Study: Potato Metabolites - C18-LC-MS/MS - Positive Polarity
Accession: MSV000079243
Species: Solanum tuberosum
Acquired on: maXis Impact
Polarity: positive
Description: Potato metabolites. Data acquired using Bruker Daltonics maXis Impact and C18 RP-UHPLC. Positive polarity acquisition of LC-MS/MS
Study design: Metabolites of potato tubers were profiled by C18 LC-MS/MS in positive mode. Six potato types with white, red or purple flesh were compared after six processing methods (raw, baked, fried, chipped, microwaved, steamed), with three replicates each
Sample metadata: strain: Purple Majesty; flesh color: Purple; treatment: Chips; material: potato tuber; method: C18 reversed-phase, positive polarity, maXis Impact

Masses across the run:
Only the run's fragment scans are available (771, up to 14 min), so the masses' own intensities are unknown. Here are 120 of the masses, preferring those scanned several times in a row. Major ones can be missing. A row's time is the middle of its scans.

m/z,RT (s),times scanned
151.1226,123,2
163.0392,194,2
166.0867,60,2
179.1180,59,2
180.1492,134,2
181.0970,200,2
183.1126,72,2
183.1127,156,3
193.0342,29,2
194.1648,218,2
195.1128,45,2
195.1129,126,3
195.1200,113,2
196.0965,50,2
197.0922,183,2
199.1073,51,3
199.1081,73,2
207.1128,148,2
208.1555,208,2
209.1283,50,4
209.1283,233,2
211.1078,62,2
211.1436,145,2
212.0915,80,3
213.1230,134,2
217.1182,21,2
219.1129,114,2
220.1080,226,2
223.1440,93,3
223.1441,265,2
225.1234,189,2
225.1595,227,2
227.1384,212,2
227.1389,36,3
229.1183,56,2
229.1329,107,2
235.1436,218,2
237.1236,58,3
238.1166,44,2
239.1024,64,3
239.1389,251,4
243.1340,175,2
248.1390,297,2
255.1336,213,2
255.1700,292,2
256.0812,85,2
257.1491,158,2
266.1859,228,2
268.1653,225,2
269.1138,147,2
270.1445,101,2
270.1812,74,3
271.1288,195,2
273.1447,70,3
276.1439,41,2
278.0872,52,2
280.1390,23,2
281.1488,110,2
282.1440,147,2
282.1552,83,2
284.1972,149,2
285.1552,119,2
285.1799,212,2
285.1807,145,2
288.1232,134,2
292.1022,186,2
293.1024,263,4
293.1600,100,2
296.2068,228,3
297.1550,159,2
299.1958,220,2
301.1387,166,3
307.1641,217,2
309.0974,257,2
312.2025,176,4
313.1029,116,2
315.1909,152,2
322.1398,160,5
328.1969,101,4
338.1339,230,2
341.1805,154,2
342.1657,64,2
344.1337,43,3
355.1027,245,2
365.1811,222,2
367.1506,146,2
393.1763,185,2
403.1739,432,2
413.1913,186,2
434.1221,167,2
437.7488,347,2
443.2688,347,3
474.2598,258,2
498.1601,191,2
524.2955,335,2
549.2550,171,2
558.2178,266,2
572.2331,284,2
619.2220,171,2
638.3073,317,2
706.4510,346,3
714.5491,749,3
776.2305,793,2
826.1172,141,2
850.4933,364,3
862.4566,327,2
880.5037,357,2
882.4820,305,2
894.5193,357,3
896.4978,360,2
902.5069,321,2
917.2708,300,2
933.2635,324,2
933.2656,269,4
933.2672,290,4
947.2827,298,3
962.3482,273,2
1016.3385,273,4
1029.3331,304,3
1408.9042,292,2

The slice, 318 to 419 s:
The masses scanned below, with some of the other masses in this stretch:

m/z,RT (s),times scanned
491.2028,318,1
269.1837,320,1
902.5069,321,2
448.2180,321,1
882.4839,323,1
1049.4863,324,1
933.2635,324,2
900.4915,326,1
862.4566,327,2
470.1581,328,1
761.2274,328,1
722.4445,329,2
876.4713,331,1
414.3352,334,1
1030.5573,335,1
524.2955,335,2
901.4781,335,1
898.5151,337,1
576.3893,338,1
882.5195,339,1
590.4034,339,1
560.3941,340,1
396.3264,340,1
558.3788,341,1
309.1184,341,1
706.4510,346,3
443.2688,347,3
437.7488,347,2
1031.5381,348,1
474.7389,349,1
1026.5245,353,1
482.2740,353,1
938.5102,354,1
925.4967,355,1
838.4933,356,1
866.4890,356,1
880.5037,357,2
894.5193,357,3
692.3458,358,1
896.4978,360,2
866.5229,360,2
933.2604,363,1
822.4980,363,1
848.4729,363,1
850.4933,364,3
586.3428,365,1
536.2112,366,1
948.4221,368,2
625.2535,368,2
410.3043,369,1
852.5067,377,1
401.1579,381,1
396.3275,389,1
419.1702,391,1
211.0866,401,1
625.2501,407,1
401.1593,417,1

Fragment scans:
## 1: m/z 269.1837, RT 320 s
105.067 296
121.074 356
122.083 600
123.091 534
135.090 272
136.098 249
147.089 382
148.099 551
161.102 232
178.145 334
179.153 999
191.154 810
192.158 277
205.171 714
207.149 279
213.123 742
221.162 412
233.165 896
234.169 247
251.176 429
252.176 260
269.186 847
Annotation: C14H25N2O3+; most likely C14H24N2O3 as [M+H]+. No structure assigned. Confidence 0.95. Class: Diazines.
Peaks: m/z 269.186 C14H25N2O3+ precursor; m/z 251.176 C14H23N2O2+; m/z 233.165 C14H21N2O+; m/z 213.123 C10H17N2O3+; m/z 207.149 C12H19N2O+; m/z 205.171 C13H21N2+; m/z 191.154 C12H19N2+; m/z 179.153 C11H19N2+; m/z 178.145 C8H20NO3+; m/z 148.099 C9H12N2+•; m/z 135.090 C8H11N2+; m/z 123.091 C7H11N2+; m/z 122.083 C7H10N2+•

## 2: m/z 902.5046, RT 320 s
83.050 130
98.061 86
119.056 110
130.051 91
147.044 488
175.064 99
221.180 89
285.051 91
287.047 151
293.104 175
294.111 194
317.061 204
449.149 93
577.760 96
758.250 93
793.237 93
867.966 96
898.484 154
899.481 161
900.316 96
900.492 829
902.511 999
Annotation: By mass alone: 98.061 C5H8NO+, 83.050 C5H7O+. Formula: undetermined. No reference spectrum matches.

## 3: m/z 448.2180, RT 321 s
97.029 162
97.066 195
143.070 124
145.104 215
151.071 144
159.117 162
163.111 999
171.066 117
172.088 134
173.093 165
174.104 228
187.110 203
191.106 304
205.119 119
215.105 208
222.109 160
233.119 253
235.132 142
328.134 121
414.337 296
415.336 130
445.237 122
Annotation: Best ion formula, uncertain: C20H34NO10+. Confidence 0.63.
Peaks: m/z 235.132 C14H19O3+; m/z 233.119 C14H17O3+; m/z 215.105 C14H15O2+; m/z 191.106 C12H15O2+; m/z 187.110 C13H15O+; m/z 174.104 C12H14O+•; m/z 172.088 C12H12O+•; m/z 171.066 C8H11O4+; m/z 163.111 C11H15O+; m/z 159.117 C12H15+; m/z 143.070 C7H11O3+; m/z 97.029 C5H5O2+

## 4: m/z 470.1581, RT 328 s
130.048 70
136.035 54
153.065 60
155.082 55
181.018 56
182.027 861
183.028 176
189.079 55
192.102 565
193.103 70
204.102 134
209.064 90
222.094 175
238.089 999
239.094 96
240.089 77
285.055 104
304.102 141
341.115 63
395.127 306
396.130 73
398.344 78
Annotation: C20H28N3O8S+; most likely C20H27N3O8S as [M+H]+. No structure assigned. Confidence 0.77. Class: Carboxylic acids and derivatives.
Peaks: m/z 395.127 C18H23N2O6S+; m/z 341.115 C15H21N2O5S+; m/z 285.055 C11H13N2O5S+; m/z 240.089 C8H18NO5S+; m/z 238.089 C12H16NO2S+; m/z 222.094 C12H16NOS+; m/z 204.102 C12H14NO2+; m/z 192.102 C11H14NO2+; m/z 182.027 C8H8NO2S+; m/z 155.082 C7H11N2O2+; m/z 153.065 C7H9N2O2+

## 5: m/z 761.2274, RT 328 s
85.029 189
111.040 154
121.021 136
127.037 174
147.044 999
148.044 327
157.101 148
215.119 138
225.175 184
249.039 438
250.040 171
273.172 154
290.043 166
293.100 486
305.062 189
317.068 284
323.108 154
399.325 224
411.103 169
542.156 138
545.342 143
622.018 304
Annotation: By mass alone: 157.101 C12H13+, 85.029 C4H5O2+. Formula: undetermined. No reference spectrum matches.

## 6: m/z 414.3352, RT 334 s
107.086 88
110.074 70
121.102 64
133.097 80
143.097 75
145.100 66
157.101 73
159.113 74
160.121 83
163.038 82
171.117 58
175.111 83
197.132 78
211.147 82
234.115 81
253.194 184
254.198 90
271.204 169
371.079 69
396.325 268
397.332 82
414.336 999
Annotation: Ion formula C27H44NO2+; adduct and structure open.

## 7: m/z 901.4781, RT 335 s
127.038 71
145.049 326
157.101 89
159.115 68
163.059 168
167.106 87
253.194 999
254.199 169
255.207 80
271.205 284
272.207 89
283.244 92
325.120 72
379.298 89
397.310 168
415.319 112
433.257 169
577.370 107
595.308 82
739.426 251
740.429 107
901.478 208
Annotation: [M+H-H2O]+ of C45H74O19; a weak lead is CC(CCC1(O)OC2CC3C4CC=C5CC(OC6OC(CO)C(OC7OC(CO)C(O)C(O)C7O)C(O)C6O)CCC5(C)C4CCC3(C)C2C1C)COC1OC(CO)C(O)C(O)C1O or something close to it. Confidence 0.52. Class: Steroids and steroid derivatives.
Ranked candidates for C45H74O19 [M+H-H2O]+: CC(CCC1(O)OC2CC3C4CC=C5CC(OC6OC(CO)C(O)C(O)C6OC6OC(CO)C(O)C(O)C6O)CCC5(C)C4CCC3(C)C2C1C)COC1OC(CO)C(O)C(O)C1O 0.04; Melongoside O, CC(CCC1(O)OC2CC3C4CC=C5CC(OC6OC(CO)C(O)C(OC7OC(CO)C(O)C(O)C7O)C6O)CCC5(C)C4CCC3(C)C2C1C)COC1OC(CO)C(O)C(O)C1O 0.04; CC(CCC1(O)OC2CC3C4CC=C5CC(OC6OC(CO)C(OC7OC(CO)C(O)C(O)C7O)C(O)C6O)CCC5(C)C4CCC3(C)C2C1C)COC1OC(CO)C(O)C(O)C1O 0.04; other 0.88
Peaks: m/z 901.478 C45H73O18+ precursor; m/z 739.426 C39H63O13+; m/z 595.308 C31H47O11+; m/z 577.370 C33H53O8+; m/z 433.257 C25H37O6+; m/z 415.319 C27H43O3+; m/z 397.310 C27H41O2+; m/z 379.298 C27H39O+; m/z 325.120 C23H17O2+; m/z 283.244 C21H31+; m/z 271.205 C19H27O+; m/z 253.194 C19H25+; m/z 167.106 C10H15O2+; m/z 163.059 C6H11O5+; m/z 157.101 C12H13+; m/z 145.049 C6H9O4+; m/z 127.038 C6H7O3+

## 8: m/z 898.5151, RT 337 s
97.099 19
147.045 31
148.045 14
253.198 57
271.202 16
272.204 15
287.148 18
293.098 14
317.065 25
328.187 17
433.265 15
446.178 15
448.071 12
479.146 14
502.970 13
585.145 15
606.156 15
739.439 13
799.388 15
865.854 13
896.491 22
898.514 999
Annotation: Best ion formula, uncertain: C46H76NO16+.

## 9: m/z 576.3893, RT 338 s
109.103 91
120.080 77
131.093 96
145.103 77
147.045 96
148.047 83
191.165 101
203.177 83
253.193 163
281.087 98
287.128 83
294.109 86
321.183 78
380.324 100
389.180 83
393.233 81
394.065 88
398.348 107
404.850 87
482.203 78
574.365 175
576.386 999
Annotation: Ion formula C33H54NO7+; adduct and structure open. A better scan would help confirm this.

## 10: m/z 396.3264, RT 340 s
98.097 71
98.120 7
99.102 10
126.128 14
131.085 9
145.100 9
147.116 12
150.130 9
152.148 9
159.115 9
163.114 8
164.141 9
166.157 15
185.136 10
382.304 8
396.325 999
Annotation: Best ion formula, uncertain: C27H42NO+. Confidence 0.84. Class: Steroids and steroid derivatives.
Ranked candidates for C27H41NO [M+H]+: CC1CCC2C(C)C3=C(CC4C5CCC6CC(=O)CCC6(C)C5CCC34C)N2C1 0.12; CC1CCC(C(C)C2CCC3C4CCC5=CC(=O)CCC5(C)C4CCC23C)=NC1 0.10; CC1CCC(C(C)C2(C)CCC3C2=CCC2C3CC=C3C=C(O)CCC32C)NC1 0.08; other 0.70
Peaks: m/z 396.325 C27H42NO+ precursor; m/z 147.116 C11H15+; m/z 145.100 C11H13+; m/z 131.085 C10H11+; m/z 126.128 C8H16N+; m/z 98.097 C6H12N+

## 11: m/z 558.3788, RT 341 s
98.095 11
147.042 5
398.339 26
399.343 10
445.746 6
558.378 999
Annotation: Best ion formula, uncertain: C33H52NO6+. Confidence 0.82. Class: Steroids and steroid derivatives.
Peaks: m/z 558.378 C33H52NO6+ precursor; m/z 98.095 C6H12N+

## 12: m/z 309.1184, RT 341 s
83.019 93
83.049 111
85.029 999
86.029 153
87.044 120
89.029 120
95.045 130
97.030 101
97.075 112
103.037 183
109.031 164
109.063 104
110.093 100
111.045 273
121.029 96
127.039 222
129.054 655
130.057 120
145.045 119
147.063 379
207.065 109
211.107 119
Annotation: Ion formula C12H21O9+; adduct and structure open. A better scan would help confirm this. Confidence 0.95.
Ranked candidates for C12H22O10 [M+H-H2O]+: Neohesperidose, CC1OC(OC2C(O)OC(CO)C(O)C2O)C(O)C(O)C1O 0.17; other 0.83
Peaks: m/z 207.065 C11H11O4+; m/z 129.054 C6H9O3+; m/z 127.039 C6H7O3+; m/z 121.029 C7H5O2+; m/z 87.044 C4H7O2+; m/z 85.029 C4H5O2+; m/z 83.049 C5H7O+

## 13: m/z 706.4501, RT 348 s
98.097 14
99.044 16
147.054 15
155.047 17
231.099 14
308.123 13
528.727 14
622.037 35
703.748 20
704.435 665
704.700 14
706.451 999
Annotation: Best ion formula, uncertain: C39H64NO10+. A better scan would help confirm this.

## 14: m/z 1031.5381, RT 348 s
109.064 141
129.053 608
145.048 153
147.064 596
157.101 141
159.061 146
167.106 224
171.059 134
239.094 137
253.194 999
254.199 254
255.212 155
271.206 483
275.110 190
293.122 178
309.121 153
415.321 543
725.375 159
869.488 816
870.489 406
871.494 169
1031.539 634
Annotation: Ion formula C51H83O21+; adduct and structure open. Confidence 0.95. Class: Steroids and steroid derivatives. A better scan would help confirm this.
Peaks: m/z 1031.539 C51H83O21+ precursor; m/z 869.488 C45H73O16+; m/z 415.321 C27H43O3+; m/z 293.122 C12H21O8+; m/z 275.110 C12H19O7+; m/z 271.206 C19H27O+; m/z 255.212 C19H27+; m/z 253.194 C19H25+; m/z 167.106 C10H15O2+; m/z 157.101 C12H13+; m/z 145.048 C6H9O4+; m/z 129.053 C6H9O3+; m/z 109.064 C7H9O+

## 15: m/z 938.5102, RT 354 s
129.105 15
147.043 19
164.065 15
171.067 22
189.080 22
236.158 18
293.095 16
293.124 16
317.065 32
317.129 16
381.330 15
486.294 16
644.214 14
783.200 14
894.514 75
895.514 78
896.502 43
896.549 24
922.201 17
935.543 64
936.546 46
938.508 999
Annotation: Neutral losses: C2H2O to 896.502. Formula: undetermined. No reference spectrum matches.

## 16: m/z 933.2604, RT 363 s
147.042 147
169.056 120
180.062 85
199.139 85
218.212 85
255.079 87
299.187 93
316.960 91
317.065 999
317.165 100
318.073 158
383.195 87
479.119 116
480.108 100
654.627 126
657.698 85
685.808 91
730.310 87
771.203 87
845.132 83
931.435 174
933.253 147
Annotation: Likely Petunidin-3-coumaroyl rutinoside-5-glucoside, COc1cc(-c2[o+]c3cc(O)cc(OC4OC(CO)C(O)C(O)C4O)c3cc2OC2OC(COC3OC(C)C(OC(=O)C=Cc4ccc(O)cc4)C(O)C3O)C(O)C(O)C2O)cc(O)c1O or a close isomer (C43H49O23, [M]+). Confidence 0.80. Class: Flavonoids.
Ranked candidates for C43H49O23 [M]+: Petunidin-3-coumaroyl rutinoside-5-glucoside, COc1cc(-c2[o+]c3cc(O)cc(OC4OC(CO)C(O)C(O)C4O)c3cc2OC2OC(COC3OC(C)C(OC(=O)C=Cc4ccc(O)cc4)C(O)C3O)C(O)C(O)C2O)cc(O)c1O 0.31; COc1cc(-c2[o+]c3cc(O)cc(OC4OC(O)C(O)C(O)C4CO)c3cc2OC2OC(COC3OC(C)C(OC(=O)C=Cc4ccc(O)cc4)C(O)C3O)C(O)C(O)C2O)cc(O)c1O 0.07; other 0.62
Peaks: m/z 771.203 C33H39O21+; m/z 479.119 C22H23O12+; m/z 318.073 C16H14O7+•; m/z 317.065 C16H13O7+; m/z 299.187 C16H27O5+; m/z 255.079 C19H11O+

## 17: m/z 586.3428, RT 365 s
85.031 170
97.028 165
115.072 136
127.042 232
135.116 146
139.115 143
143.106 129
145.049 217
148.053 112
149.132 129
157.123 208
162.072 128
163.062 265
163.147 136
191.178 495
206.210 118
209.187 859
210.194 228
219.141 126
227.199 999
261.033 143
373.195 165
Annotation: Ion formula C26H52NO13+; adduct and structure open. Confidence 0.99.
Peaks: m/z 227.199 C14H27O2+; m/z 163.147 C12H19+; m/z 163.062 C9H9NO2+•; m/z 157.123 C9H17O2+; m/z 149.132 C11H17+; m/z 145.049 C6H9O4+; m/z 143.106 C8H15O2+; m/z 135.116 C10H15+; m/z 97.028 C5H5O2+

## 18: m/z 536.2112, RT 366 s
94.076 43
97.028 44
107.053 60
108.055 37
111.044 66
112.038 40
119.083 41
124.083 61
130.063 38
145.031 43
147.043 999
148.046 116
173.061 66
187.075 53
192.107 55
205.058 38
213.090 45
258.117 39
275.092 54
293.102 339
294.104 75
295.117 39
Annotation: Best ion formula, uncertain: C26H34NO11+. Confidence 0.61.
Peaks: m/z 293.102 C15H17O6+; m/z 275.092 C15H15O5+; m/z 213.090 C14H13O2+; m/z 187.075 C12H11O2+; m/z 147.043 C9H7O2+; m/z 111.044 C6H7O2+; m/z 97.028 C5H5O2+

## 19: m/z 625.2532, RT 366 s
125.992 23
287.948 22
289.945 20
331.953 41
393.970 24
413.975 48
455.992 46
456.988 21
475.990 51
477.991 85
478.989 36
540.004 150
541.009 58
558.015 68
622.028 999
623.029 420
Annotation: Best ion formula, uncertain: C36H37N2O8+. Much of the strong signal is not assigned to this ion.

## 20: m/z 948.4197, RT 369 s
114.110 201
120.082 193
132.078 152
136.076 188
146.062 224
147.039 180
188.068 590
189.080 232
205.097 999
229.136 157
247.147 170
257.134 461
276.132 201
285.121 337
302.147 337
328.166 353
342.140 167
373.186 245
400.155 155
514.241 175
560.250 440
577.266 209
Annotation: Best ion formula, uncertain: C49H58N9O11+. A better scan would help confirm this. Confidence 0.71.
Peaks: m/z 328.166 C18H22N3O3+; m/z 247.147 C19H19+; m/z 205.097 C11H13N2O2+; m/z 147.039 C4H7N2O4+; m/z 136.076 C8H10NO+; m/z 132.078 C4H10N3O2+

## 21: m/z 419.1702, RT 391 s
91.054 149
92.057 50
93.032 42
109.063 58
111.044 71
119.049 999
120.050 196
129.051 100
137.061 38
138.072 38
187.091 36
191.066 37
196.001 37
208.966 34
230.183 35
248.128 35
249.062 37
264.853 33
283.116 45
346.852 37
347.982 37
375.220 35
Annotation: C22H27O8+; most likely C22H26O8 as [M+H]+. No structure assigned. Confidence 0.74.
Peaks: m/z 283.116 C14H19O6+; m/z 119.049 C8H7O+; m/z 111.044 C6H7O2+; m/z 91.054 C7H7+

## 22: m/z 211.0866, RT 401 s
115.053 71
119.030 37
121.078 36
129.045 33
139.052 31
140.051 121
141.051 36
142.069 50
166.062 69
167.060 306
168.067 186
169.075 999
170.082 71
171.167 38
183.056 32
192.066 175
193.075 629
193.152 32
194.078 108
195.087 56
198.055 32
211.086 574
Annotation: C13H11N2O+; most likely C13H10N2O as [M+H]+. No structure assigned. A better scan would help confirm this. Confidence 0.81.
Ranked candidates for C13H10N2O [M+H]+: 1-acetyl beta carboline, CC(=O)c1nccc2c1[nH]c1ccccc12 0.39; other 0.61
Peaks: m/z 211.086 C13H11N2O+ precursor; m/z 193.075 C13H9N2+; m/z 169.075 C11H9N2+; m/z 168.067 C11H8N2+•; m/z 167.060 C11H7N2+

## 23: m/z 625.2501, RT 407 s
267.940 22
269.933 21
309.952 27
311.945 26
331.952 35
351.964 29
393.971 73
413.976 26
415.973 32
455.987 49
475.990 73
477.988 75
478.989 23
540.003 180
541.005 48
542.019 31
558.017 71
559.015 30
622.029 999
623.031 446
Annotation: Best ion formula, uncertain: C36H37N2O8+. A better scan would help confirm this. Much of the strong signal is not assigned to this ion.

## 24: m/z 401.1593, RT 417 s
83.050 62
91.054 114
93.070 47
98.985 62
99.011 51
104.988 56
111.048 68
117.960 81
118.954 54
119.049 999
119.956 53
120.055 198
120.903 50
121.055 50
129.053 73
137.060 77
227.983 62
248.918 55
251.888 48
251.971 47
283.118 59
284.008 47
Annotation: C22H25O7+; most likely C22H24O7 as [M+H]+. No structure assigned. Confidence 0.80.
Ranked candidates for C22H24O7 [M+H]+: Cc1ccc(C(=O)OCC2OC(O)C(C)(O)C2OC(=O)c2ccc(C)cc2)cc1 0.37; Cc1ccccc1C(=O)OCC1OC(O)C(C)(O)C1OC(=O)c1ccccc1C 0.06; Cc1ccccc1C(=O)OCC1OC(COC(=O)c2ccccc2C)C(O)C1O 0.04; other 0.53
Peaks: m/z 283.118 C14H19O6+; m/z 137.060 C8H9O2+; m/z 119.049 C8H7O+; m/z 93.070 C7H9+; m/z 91.054 C7H7+; m/z 83.050 C5H7O+

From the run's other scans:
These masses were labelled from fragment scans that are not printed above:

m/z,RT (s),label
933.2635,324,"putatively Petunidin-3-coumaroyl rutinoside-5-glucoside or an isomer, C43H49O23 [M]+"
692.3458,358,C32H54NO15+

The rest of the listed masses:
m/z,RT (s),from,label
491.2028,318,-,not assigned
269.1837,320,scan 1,probably C14H24N2O3 [M+H]+
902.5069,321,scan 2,not assigned
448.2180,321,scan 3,tentatively C20H34NO10+
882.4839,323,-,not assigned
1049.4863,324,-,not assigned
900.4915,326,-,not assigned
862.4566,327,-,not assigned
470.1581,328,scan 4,probably C20H27N3O8S [M+H]+
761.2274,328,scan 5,not assigned
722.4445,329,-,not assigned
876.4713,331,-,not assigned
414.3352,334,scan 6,probably C27H44NO2+
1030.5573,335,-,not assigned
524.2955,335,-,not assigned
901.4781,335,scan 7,"tentatively CC(CCC1(O)OC2CC3C4CC=C5CC(OC6OC(CO)C(OC7OC(CO)C(O)C(O)C7O)C(O)C6O)CCC5(C)C4CCC3(C)C2C1C)COC1OC(CO)C(O)C(O)C1O or an isomer, C45H74O19 [M+H-H2O]+"
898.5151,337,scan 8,tentatively C46H76NO16+
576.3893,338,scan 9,probably C33H54NO7+
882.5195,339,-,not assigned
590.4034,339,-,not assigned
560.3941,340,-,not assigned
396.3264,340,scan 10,tentatively C27H42NO+
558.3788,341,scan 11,tentatively C33H52NO6+
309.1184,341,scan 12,probably C12H21O9+
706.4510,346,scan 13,tentatively C39H64NO10+
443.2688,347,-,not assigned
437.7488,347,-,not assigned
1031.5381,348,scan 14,probably C51H83O21+
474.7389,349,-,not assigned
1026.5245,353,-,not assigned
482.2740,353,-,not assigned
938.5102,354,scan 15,not assigned
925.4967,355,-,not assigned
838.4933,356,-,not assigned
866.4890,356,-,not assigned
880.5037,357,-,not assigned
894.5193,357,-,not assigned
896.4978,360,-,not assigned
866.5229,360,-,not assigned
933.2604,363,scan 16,"likely Petunidin-3-coumaroyl rutinoside-5-glucoside or an isomer, C43H49O23 [M]+"
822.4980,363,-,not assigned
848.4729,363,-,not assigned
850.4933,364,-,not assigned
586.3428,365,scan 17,C26H52NO13+
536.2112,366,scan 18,tentatively C26H34NO11+
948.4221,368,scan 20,tentatively C49H58N9O11+
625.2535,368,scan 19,tentatively C36H37N2O8+ (the spectrum may be mixed)
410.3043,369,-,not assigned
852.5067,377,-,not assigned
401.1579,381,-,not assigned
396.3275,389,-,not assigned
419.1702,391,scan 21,probably C22H26O8 [M+H]+
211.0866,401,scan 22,probably C13H10N2O [M+H]+
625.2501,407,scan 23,tentatively C36H37N2O8+ (the spectrum may be mixed)
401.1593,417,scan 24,probably C22H24O7 [M+H]+